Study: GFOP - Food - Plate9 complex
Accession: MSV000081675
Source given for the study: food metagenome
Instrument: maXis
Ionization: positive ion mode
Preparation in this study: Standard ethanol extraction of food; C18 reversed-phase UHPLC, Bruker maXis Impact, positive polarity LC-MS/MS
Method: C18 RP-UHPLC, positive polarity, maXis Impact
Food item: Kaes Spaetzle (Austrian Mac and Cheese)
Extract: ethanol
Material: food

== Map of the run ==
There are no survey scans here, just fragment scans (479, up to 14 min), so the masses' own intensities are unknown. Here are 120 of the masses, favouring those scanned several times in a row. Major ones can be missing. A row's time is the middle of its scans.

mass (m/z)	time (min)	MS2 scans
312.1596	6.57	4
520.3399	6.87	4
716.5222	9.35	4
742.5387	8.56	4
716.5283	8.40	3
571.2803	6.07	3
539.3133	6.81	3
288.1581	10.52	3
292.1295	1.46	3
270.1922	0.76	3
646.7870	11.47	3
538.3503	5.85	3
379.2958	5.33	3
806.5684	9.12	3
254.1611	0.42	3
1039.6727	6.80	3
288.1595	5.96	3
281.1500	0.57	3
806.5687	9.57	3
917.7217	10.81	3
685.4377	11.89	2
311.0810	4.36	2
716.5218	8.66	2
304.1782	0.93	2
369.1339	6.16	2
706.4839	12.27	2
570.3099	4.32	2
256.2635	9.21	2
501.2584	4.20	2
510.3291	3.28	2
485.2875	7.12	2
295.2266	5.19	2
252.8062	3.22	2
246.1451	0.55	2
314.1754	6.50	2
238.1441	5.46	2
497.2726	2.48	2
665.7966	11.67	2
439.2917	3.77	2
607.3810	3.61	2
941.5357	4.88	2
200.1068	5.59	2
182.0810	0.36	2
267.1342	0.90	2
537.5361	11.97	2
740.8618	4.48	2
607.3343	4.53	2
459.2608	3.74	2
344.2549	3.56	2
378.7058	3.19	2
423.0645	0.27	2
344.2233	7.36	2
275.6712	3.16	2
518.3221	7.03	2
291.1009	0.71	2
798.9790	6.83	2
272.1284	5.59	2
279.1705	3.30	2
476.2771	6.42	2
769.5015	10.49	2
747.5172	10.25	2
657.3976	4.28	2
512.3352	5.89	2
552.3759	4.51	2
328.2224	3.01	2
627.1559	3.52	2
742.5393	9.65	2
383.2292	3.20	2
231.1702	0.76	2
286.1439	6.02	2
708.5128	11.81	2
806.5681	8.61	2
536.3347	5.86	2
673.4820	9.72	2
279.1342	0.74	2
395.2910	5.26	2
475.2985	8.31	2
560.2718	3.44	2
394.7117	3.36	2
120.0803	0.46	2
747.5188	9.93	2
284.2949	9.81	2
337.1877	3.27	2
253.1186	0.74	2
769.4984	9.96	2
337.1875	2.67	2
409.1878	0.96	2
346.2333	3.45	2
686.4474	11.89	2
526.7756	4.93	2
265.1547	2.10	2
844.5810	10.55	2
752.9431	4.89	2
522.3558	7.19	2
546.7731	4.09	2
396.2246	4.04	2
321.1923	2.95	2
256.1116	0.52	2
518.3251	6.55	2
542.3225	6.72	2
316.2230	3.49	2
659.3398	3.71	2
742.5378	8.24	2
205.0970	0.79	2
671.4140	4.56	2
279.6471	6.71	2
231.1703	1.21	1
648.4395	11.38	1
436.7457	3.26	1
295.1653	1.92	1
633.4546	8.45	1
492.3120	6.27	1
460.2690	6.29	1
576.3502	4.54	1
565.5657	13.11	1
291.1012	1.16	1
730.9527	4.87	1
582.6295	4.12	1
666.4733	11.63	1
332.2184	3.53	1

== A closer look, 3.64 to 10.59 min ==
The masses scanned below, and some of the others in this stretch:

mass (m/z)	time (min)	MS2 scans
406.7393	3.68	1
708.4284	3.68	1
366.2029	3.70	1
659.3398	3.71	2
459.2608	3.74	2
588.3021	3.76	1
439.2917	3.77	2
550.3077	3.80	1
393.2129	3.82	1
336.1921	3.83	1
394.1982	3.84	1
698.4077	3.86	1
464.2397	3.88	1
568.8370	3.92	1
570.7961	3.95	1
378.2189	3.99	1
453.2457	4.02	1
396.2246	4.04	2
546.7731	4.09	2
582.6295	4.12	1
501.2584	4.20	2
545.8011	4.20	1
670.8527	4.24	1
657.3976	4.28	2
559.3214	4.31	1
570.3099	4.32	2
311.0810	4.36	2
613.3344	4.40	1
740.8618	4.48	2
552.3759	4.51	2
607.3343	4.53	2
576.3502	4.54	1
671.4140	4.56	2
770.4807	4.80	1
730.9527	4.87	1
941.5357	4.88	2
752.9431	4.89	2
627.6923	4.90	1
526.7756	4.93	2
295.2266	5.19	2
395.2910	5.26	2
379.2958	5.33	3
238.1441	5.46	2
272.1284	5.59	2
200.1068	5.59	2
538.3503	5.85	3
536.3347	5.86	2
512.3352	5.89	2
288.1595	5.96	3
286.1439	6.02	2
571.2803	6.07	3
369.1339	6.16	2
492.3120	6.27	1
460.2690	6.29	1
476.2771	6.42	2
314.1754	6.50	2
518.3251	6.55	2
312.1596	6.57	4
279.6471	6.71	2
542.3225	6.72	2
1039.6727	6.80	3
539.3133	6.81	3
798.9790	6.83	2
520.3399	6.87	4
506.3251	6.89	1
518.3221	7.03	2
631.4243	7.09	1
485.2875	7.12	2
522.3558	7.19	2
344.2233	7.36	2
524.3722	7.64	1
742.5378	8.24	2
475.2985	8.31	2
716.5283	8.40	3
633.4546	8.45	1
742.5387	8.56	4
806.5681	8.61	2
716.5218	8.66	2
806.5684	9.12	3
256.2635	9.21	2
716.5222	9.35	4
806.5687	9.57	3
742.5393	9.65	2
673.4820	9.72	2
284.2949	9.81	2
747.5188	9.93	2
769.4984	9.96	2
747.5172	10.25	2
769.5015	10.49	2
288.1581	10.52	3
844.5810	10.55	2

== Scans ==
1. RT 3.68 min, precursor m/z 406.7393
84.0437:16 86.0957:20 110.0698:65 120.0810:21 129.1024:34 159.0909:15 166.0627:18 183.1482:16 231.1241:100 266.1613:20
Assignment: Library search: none. Formula: undetermined. Low-mass fragments fit 159.0909 C10H11N2+, 129.1024 C6H13N2O+, 120.0810 C8H10N+, 86.0957 C5H12N+, 84.0437 C4H6NO+. Commonly read as 159.0909 (tryptophan immonium), 120.0810 (phenylalanine immonium), 86.0957 (leucine or isoleucine immonium), though other structures fit.

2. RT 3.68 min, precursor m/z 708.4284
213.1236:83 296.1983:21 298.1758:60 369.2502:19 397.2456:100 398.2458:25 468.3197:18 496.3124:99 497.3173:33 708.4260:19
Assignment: Assigned ions: 496.3124 C24H42N5O6+, 213.1236 C10H17N2O3+. [M+H]+ of C34H57N7O9; probably CC(C)C(NC(=O)C(NC(=O)C1CCCN1C(=O)C(N)C(C)O)C(C)C)C(=O)NC(C(=O)N1CCCC1C(=O)N1CCCC1C(=O)O)C(C)C or a near isomer. Estimated probability 0.79.

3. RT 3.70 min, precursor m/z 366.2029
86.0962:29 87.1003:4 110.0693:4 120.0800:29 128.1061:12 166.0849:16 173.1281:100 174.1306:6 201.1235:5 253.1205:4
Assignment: [M+H]+ of C18H27N3O5; a weak lead is Ser-Leu-Phe, CC(C)CC(NC(=O)C(N)CO)C(=O)NC(Cc1ccccc1)C(=O)O or something close to it. Estimated probability 0.53.
Possible structures for C18H27N3O5 [M+H]+ (probability): Ser-Leu-Phe, CC(C)CC(NC(=O)C(N)CO)C(=O)NC(Cc1ccccc1)C(=O)O 26%; Ser-Ile-Phe, CCC(C)C(NC(=O)C(N)CO)C(=O)NC(Cc1ccccc1)C(=O)O 7%; not listed 67%

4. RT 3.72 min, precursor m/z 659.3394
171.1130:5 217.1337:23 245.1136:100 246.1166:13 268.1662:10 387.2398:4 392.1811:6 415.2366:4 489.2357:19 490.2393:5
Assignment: [M+H]+ of C32H46N6O9; probably CC(NC(=O)C(N)C(C)C)C(=O)N1CCCC1C(=O)NC(Cc1ccccc1)C(=O)N1CCCC1C(=O)NC(CCC(=O)O)C(=O)O or a near isomer. Estimated probability 0.80.

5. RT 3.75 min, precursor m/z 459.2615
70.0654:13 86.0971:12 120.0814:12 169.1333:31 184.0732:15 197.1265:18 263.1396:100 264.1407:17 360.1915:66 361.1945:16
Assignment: C24H35N4O5+; most likely C24H34N4O5 as [M+H]+. No structure assigned. Estimated probability 0.95.
Possible structures for C24H34N4O5 [M+H]+ (probability): CC(C)C(N)C(=O)N1CCCC1C(=O)N1CCCC1C(=O)NC(Cc1ccccc1)C(=O)O (in silico) 23%; not listed 77%

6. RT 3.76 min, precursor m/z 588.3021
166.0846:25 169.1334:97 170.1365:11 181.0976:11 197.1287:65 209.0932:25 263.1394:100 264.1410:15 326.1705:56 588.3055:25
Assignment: [M+H]+ of C29H41N5O8; probably CC(C)C(NC(=O)C1CCCN1)C(=O)NC(CCC(=O)O)C(=O)N1CCCC1C(=O)NC(Cc1ccccc1)C(=O)O or a near isomer. Estimated probability 0.79.

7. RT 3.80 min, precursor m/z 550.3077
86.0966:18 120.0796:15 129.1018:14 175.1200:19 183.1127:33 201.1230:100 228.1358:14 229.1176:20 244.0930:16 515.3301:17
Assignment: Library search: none. Formula: undetermined. Low-mass fragments fit 129.1018 C6H13N2O+, 86.0966 C5H12N+. Commonly read as 86.0966 (leucine or isoleucine immonium), though other structures fit.

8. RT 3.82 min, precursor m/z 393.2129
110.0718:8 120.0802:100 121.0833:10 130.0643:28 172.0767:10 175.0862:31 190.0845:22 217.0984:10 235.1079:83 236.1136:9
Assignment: [M+H]+ of C19H28N4O5; a weak lead is Leu-Asn-Phe, CC(C)CC(N)C(=O)NC(CC(N)=O)C(=O)NC(Cc1ccccc1)C(=O)O or something close to it. Estimated probability 0.52.

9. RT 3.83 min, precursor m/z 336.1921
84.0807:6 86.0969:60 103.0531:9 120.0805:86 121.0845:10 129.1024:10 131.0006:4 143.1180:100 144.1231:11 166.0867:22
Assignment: Fragment formulas: 143.1180 C7H15N2O+, 120.0805 C8H10N+. C17H26N3O4+; most likely C17H25N3O4 as [M+H]+. No structure assigned. Estimated probability 0.97.
Possible structures for C17H25N3O4 [M+H]+ (probability): Gly-Ile-Phe, CCC(C)C(NC(=O)CN)C(=O)NC(Cc1ccccc1)C(=O)O 22%; Gly-Leu-Phe, CC(C)CC(NC(=O)CN)C(=O)NC(Cc1ccccc1)C(=O)O 19%; not listed 59%

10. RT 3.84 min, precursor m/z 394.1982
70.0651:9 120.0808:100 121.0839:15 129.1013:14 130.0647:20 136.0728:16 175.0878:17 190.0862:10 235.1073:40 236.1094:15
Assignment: C19H28N3O6+; most likely C19H27N3O6 as [M+H]+. No structure assigned. Estimated probability 0.97. Likely class: Polypeptides.
Possible structures for C19H27N3O6 [M+H]+ (probability): Asp-Phe-Ile, CCC(C)C(NC(=O)C(Cc1ccccc1)NC(=O)C(N)CC(=O)O)C(=O)O 8%; Asp-Phe-Leu, CC(C)CC(NC(=O)C(Cc1ccccc1)NC(=O)C(N)CC(=O)O)C(=O)O 6%; not listed 86%

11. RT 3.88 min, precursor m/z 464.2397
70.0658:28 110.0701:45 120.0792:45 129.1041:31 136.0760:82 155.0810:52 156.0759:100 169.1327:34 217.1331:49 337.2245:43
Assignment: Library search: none. Formula: undetermined. Low-mass fragments fit 156.0759 C6H10N3O2+, 155.0810 C7H11N2O2+, 136.0760 C8H10NO+. Commonly read as 136.0760 (tyrosine immonium), though other structures fit.

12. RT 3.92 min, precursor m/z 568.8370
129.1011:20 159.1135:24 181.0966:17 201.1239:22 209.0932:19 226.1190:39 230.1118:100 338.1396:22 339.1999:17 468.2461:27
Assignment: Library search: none. Formula: undetermined.

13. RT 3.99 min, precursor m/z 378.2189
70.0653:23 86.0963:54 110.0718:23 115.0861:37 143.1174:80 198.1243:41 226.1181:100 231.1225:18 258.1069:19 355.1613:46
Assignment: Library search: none. Formula: undetermined. Low-mass fragments fit 143.1174 C7H15N2O+, 115.0861 C5H11N2O+, 86.0963 C5H12N+, 70.0653 C4H8N+. Commonly read as 86.0963 (leucine or isoleucine immonium), 70.0653 (proline immonium), though other structures fit.

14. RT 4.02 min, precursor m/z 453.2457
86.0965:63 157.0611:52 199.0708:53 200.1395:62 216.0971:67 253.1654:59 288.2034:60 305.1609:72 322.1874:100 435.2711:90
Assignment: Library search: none. Formula: undetermined. Low-mass fragments fit 86.0965 C5H12N+. Commonly read as 86.0965 (leucine or isoleucine immonium), though other structures fit.

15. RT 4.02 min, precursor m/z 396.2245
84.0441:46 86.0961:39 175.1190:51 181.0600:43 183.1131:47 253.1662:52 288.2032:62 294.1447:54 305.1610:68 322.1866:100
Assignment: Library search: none. Formula: undetermined. Precursor loses C3H9NO2 to 305.1610. Low-mass fragments fit 86.0961 C5H12N+, 84.0441 C4H6NO+. Commonly read as 86.0961 (leucine or isoleucine immonium), 84.0441 (glutamate or glutamine fragment), though other structures fit.

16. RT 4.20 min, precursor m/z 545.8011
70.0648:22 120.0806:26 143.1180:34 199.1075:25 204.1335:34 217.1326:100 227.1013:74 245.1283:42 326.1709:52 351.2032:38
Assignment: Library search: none. Formula: undetermined. Low-mass fragments fit 143.1180 C7H15N2O+, 120.0806 C8H10N+, 70.0648 C4H8N+. Commonly read as 120.0806 (phenylalanine immonium), 70.0648 (proline immonium), though other structures fit.

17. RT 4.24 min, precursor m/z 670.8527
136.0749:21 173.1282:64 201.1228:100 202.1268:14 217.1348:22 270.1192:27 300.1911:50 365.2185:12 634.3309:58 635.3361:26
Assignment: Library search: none. Formula: undetermined. Low-mass fragments fit 173.1282 C8H17N2O2+.

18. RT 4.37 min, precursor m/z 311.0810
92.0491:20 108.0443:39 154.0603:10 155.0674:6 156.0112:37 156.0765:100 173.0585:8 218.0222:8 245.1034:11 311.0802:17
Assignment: Peaks explained: 156.0765 C6H10N3O2+, 108.0443 C6H6NO+. Likely Sulfadimethoxine, COc1cc(NS(=O)(=O)c2ccc(N)cc2)nc(OC)n1 (C12H14N4O4S, [M+H]+). Estimated probability 0.79.
Possible structures for C12H14N4O4S [M+H]+ (probability): Sulfadimethoxine, COc1cc(NS(=O)(=O)c2ccc(N)cc2)nc(OC)n1 79%; sulphamoprine, COc1cc(OC)nc(NS(=O)(=O)c2ccc(N)cc2)n1 9%; Sulfadoxine, COc1ncnc(NS(=O)(=O)c2ccc(N)cc2)c1OC 5%; not listed 7%

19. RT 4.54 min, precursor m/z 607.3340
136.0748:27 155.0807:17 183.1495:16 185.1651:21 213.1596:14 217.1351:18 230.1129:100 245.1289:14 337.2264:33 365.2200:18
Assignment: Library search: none. Formula: undetermined.

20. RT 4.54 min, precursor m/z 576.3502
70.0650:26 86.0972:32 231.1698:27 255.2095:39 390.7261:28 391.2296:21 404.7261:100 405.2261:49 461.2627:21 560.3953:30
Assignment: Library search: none. Formula: undetermined. Low-mass fragments fit 70.0650 C4H8N+. Commonly read as 70.0650 (proline immonium), though other structures fit.

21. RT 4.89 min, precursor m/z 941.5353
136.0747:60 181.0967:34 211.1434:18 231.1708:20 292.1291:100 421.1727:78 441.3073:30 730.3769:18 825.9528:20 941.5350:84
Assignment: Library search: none. Formula: undetermined.

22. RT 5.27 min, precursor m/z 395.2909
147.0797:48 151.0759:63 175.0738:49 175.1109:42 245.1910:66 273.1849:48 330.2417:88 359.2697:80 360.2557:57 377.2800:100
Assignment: Fragments: 377.2800 C22H37N2O3+, 330.2417 C21H32NO2+. C22H39N2O4+; most likely C22H38N2O4 as [M+H]+. No structure assigned. Estimated probability 0.76.

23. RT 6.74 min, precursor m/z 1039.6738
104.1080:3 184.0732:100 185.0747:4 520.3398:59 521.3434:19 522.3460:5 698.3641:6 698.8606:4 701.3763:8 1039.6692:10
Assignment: Peaks explained: 698.3641 C28H62NO14P2+, 184.0732 C5H15NO4P+. Ion formula probably C52H101N2O14P2+. Estimated probability 0.78.

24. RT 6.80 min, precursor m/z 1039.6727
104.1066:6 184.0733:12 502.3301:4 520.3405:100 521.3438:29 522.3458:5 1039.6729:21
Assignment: Ion formula probably C52H101N2O14P2+. Much of the strong signal is not assigned to this ion.

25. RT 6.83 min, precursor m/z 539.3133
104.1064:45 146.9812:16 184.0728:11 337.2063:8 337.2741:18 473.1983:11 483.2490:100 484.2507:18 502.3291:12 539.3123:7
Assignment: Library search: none. Formula: undetermined. Precursor loses C4H8 to 483.2490. Low-mass fragments fit 104.1064 C5H14NO+. Commonly read as 104.1064 (choline), though other structures fit.

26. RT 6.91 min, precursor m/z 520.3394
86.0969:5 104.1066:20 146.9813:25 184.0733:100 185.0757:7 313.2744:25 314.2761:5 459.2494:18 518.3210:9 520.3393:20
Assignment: Assigned product ions: 313.2744 C19H37O3+, 184.0733 C5H15NO4P+, 104.1066 C5H14NO+, 86.0969 C5H12N+. Tentatively the lipid LPC 18:2 (C26H50NO7P, [M+H]+). Estimated probability 0.54.

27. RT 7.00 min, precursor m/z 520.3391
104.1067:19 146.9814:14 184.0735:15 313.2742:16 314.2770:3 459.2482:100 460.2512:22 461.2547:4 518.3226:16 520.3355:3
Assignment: Fragments: 313.2742 C19H37O3+, 184.0735 C5H15NO4P+, 104.1067 C5H14NO+. Composition C26H51NO7P+; not identified further. Much of the strong signal is not assigned to this ion.

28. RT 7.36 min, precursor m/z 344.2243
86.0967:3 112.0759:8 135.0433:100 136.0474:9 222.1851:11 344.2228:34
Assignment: Likely Piperolein B, O=C(CCCCCCC=Cc1ccc2c(c1)OCO2)N1CCCCC1 (C21H29NO3, [M+H]+). Estimated probability 0.82.
Possible structures for C21H29NO3 [M+H]+ (probability): Piperolein B, O=C(CCCCCCC=Cc1ccc2c(c1)OCO2)N1CCCCC1 82%; not listed 18%

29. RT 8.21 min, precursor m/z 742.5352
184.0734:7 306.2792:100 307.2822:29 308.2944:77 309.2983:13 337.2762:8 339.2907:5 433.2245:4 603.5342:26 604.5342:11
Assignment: Assigned ions: 308.2944 C20H38NO+, 306.2792 C20H36NO+. Ion formula probably C41H77NO8P+. Estimated probability 0.68.

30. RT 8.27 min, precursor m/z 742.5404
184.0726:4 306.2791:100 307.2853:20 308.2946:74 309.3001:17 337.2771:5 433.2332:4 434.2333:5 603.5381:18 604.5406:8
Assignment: Ion formula probably C41H77NO8P+. Estimated probability 0.68.

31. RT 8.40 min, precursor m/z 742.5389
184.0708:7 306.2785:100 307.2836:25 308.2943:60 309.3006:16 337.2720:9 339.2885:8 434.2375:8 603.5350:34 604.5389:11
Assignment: Ion formula probably C41H77NO8P+. Estimated probability 0.68.

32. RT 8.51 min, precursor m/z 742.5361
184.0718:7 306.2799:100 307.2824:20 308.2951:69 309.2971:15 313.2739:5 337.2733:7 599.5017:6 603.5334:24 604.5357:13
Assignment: Ion formula probably C41H77NO8P+.

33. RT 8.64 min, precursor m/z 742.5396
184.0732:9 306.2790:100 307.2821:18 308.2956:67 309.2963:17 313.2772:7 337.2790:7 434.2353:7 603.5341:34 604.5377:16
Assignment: Ion formula probably C41H77NO8P+. Estimated probability 0.68. Likely class: Glycerophospholipids.

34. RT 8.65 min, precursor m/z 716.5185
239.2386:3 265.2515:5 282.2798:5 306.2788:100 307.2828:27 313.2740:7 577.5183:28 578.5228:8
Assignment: Assigned product ions: 577.5183 C37H69O4+, 313.2740 C19H37O3+, 306.2788 C20H36NO+. C39H75NO8P+; most likely C39H74NO8P as [M+H]+. No structure assigned. Estimated probability 0.96.

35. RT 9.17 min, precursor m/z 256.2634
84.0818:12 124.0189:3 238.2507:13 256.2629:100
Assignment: Ion formula probably C16H34NO+.

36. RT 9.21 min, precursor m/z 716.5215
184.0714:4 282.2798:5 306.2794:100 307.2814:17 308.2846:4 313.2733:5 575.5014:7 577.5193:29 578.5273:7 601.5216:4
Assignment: C39H75NO8P+; most likely C39H74NO8P as [M+H]+. No structure assigned. Estimated probability 0.95.

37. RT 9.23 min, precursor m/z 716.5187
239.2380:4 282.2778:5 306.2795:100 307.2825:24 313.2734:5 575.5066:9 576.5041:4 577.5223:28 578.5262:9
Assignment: C39H75NO8P+; most likely C39H74NO8P as [M+H]+. No structure assigned. Estimated probability 0.95.

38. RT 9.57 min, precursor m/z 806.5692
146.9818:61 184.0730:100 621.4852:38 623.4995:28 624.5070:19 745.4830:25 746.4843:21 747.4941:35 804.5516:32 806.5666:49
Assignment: C46H81NO8P+; most likely C46H80NO8P as [M+H]+. No structure assigned. A better scan would help confirm this. Estimated probability 0.88.

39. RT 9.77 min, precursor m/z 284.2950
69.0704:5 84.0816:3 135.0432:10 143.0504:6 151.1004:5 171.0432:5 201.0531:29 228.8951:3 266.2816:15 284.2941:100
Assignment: Composition C18H38NO+; not identified further. A better scan would help confirm this.

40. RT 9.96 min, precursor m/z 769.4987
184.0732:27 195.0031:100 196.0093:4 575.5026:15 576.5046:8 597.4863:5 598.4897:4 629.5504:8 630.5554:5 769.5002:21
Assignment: Assigned product ions: 575.5026 C37H67O4+, 195.0031 C3H9NaO6P+. C40H75NaO10P+; most likely C40H75O10P as [M+Na]+. No structure assigned. Estimated probability 0.86. Likely class: Glycerophospholipids.

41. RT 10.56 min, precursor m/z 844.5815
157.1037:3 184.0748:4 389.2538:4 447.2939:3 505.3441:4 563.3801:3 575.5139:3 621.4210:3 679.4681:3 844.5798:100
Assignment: Ion formula probably C49H83NO8P+. A better scan would help confirm this.

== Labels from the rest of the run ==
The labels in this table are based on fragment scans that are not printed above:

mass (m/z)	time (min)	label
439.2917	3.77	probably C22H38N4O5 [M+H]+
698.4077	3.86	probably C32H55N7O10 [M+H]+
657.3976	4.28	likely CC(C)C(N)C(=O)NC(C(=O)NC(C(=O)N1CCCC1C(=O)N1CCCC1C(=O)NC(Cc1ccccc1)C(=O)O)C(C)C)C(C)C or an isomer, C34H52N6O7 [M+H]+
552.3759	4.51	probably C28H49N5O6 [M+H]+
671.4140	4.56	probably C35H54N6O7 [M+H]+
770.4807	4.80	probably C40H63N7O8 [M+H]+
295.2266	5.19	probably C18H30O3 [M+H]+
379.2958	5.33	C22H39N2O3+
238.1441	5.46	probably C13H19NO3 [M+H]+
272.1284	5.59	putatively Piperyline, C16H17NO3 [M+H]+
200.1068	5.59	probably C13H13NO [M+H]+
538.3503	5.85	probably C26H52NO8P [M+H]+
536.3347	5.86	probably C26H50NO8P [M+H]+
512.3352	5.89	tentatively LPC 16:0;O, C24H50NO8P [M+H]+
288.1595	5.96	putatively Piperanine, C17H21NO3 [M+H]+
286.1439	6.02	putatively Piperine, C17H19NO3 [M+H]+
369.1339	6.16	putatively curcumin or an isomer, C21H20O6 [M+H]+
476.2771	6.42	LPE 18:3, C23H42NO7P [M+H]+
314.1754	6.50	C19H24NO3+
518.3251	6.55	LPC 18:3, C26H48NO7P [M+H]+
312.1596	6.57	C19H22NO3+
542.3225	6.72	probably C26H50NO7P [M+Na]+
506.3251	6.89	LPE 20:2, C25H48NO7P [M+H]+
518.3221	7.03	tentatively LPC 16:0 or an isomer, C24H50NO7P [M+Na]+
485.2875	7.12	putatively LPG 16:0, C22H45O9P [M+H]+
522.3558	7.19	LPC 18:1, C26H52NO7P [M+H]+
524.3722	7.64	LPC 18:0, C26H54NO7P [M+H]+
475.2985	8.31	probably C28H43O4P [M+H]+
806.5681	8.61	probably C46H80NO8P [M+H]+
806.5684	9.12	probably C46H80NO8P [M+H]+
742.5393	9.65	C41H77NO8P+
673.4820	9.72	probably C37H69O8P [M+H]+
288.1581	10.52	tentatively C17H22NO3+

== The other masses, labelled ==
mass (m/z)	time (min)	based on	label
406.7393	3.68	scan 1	no label
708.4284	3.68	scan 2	likely CC(C)C(NC(=O)C(NC(=O)C1CCCN1C(=O)C(N)C(C)O)C(C)C)C(=O)NC(C(=O)N1CCCC1C(=O)N1CCCC1C(=O)O)C(C)C or an isomer, C34H57N7O9 [M+H]+
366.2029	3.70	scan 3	tentatively Ser-Leu-Phe or an isomer, C18H27N3O5 [M+H]+
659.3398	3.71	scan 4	likely CC(NC(=O)C(N)C(C)C)C(=O)N1CCCC1C(=O)NC(Cc1ccccc1)C(=O)N1CCCC1C(=O)NC(CCC(=O)O)C(=O)O or an isomer, C32H46N6O9 [M+H]+
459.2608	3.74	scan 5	probably C24H34N4O5 [M+H]+
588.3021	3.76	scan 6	likely CC(C)C(NC(=O)C1CCCN1)C(=O)NC(CCC(=O)O)C(=O)N1CCCC1C(=O)NC(Cc1ccccc1)C(=O)O or an isomer, C29H41N5O8 [M+H]+
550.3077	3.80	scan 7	no label
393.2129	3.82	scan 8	tentatively Leu-Asn-Phe or an isomer, C19H28N4O5 [M+H]+
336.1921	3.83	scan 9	probably C17H25N3O4 [M+H]+
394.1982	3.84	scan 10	probably C19H27N3O6 [M+H]+
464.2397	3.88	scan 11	no label
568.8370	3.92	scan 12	no label
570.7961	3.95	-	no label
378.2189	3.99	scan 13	no label
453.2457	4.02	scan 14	no label
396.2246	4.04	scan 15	no label
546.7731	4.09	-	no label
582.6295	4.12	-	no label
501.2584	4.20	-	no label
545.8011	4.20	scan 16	no label
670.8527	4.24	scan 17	no label
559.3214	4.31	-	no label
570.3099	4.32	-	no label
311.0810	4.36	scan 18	likely Sulfadimethoxine, C12H14N4O4S [M+H]+, often an added standard
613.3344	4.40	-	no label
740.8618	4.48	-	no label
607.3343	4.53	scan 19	no label
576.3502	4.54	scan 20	no label
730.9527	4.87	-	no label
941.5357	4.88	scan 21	no label
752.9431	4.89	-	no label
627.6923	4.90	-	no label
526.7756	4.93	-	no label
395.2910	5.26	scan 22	probably C22H38N2O4 [M+H]+
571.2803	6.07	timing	probably [2M+H]+ of the molecule that gives 286.1439 (putatively Piperine)
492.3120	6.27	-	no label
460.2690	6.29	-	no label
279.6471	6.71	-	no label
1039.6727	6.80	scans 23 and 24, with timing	probably [2M+H]+ of the molecule that gives 520.3399 (tentatively LPC 18:2)
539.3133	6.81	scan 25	no label
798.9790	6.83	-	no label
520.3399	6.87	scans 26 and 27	tentatively LPC 18:2, C26H50NO7P [M+H]+
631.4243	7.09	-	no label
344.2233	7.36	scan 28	likely Piperolein B, C21H29NO3 [M+H]+
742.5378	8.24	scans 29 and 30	tentatively C41H77NO8P+
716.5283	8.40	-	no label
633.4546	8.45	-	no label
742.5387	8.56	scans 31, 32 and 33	tentatively C41H77NO8P+
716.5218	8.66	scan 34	probably C39H74NO8P [M+H]+
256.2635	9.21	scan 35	tentatively C16H34NO+
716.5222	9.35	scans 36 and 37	probably C39H74NO8P [M+H]+
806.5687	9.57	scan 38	probably C46H80NO8P [M+H]+
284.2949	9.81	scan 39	probably C18H38NO+
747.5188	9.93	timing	probably [M+H]+ of the molecule that gives 769.4984 (C40H75O10P)
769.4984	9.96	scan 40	probably C40H75O10P [M+Na]+
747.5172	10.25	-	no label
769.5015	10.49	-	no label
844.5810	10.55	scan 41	tentatively C49H83NO8P+

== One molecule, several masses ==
- At 6.02 min, 2 masses probably come from one molecule, putatively Piperine (C17H19NO3): 286.1439 [M+H]+ and 571.2803 [2M+H]+.
- At 6.87 min, 2 masses probably come from one molecule, tentatively LPC 18:2 (C26H50NO7P): 520.3399 [M+H]+ and 1039.6727 [2M+H]+.
- At 9.96 min, 2 masses probably come from one molecule, C40H75O10P: 769.4984 [M+Na]+ and 747.5188 [M+H]+.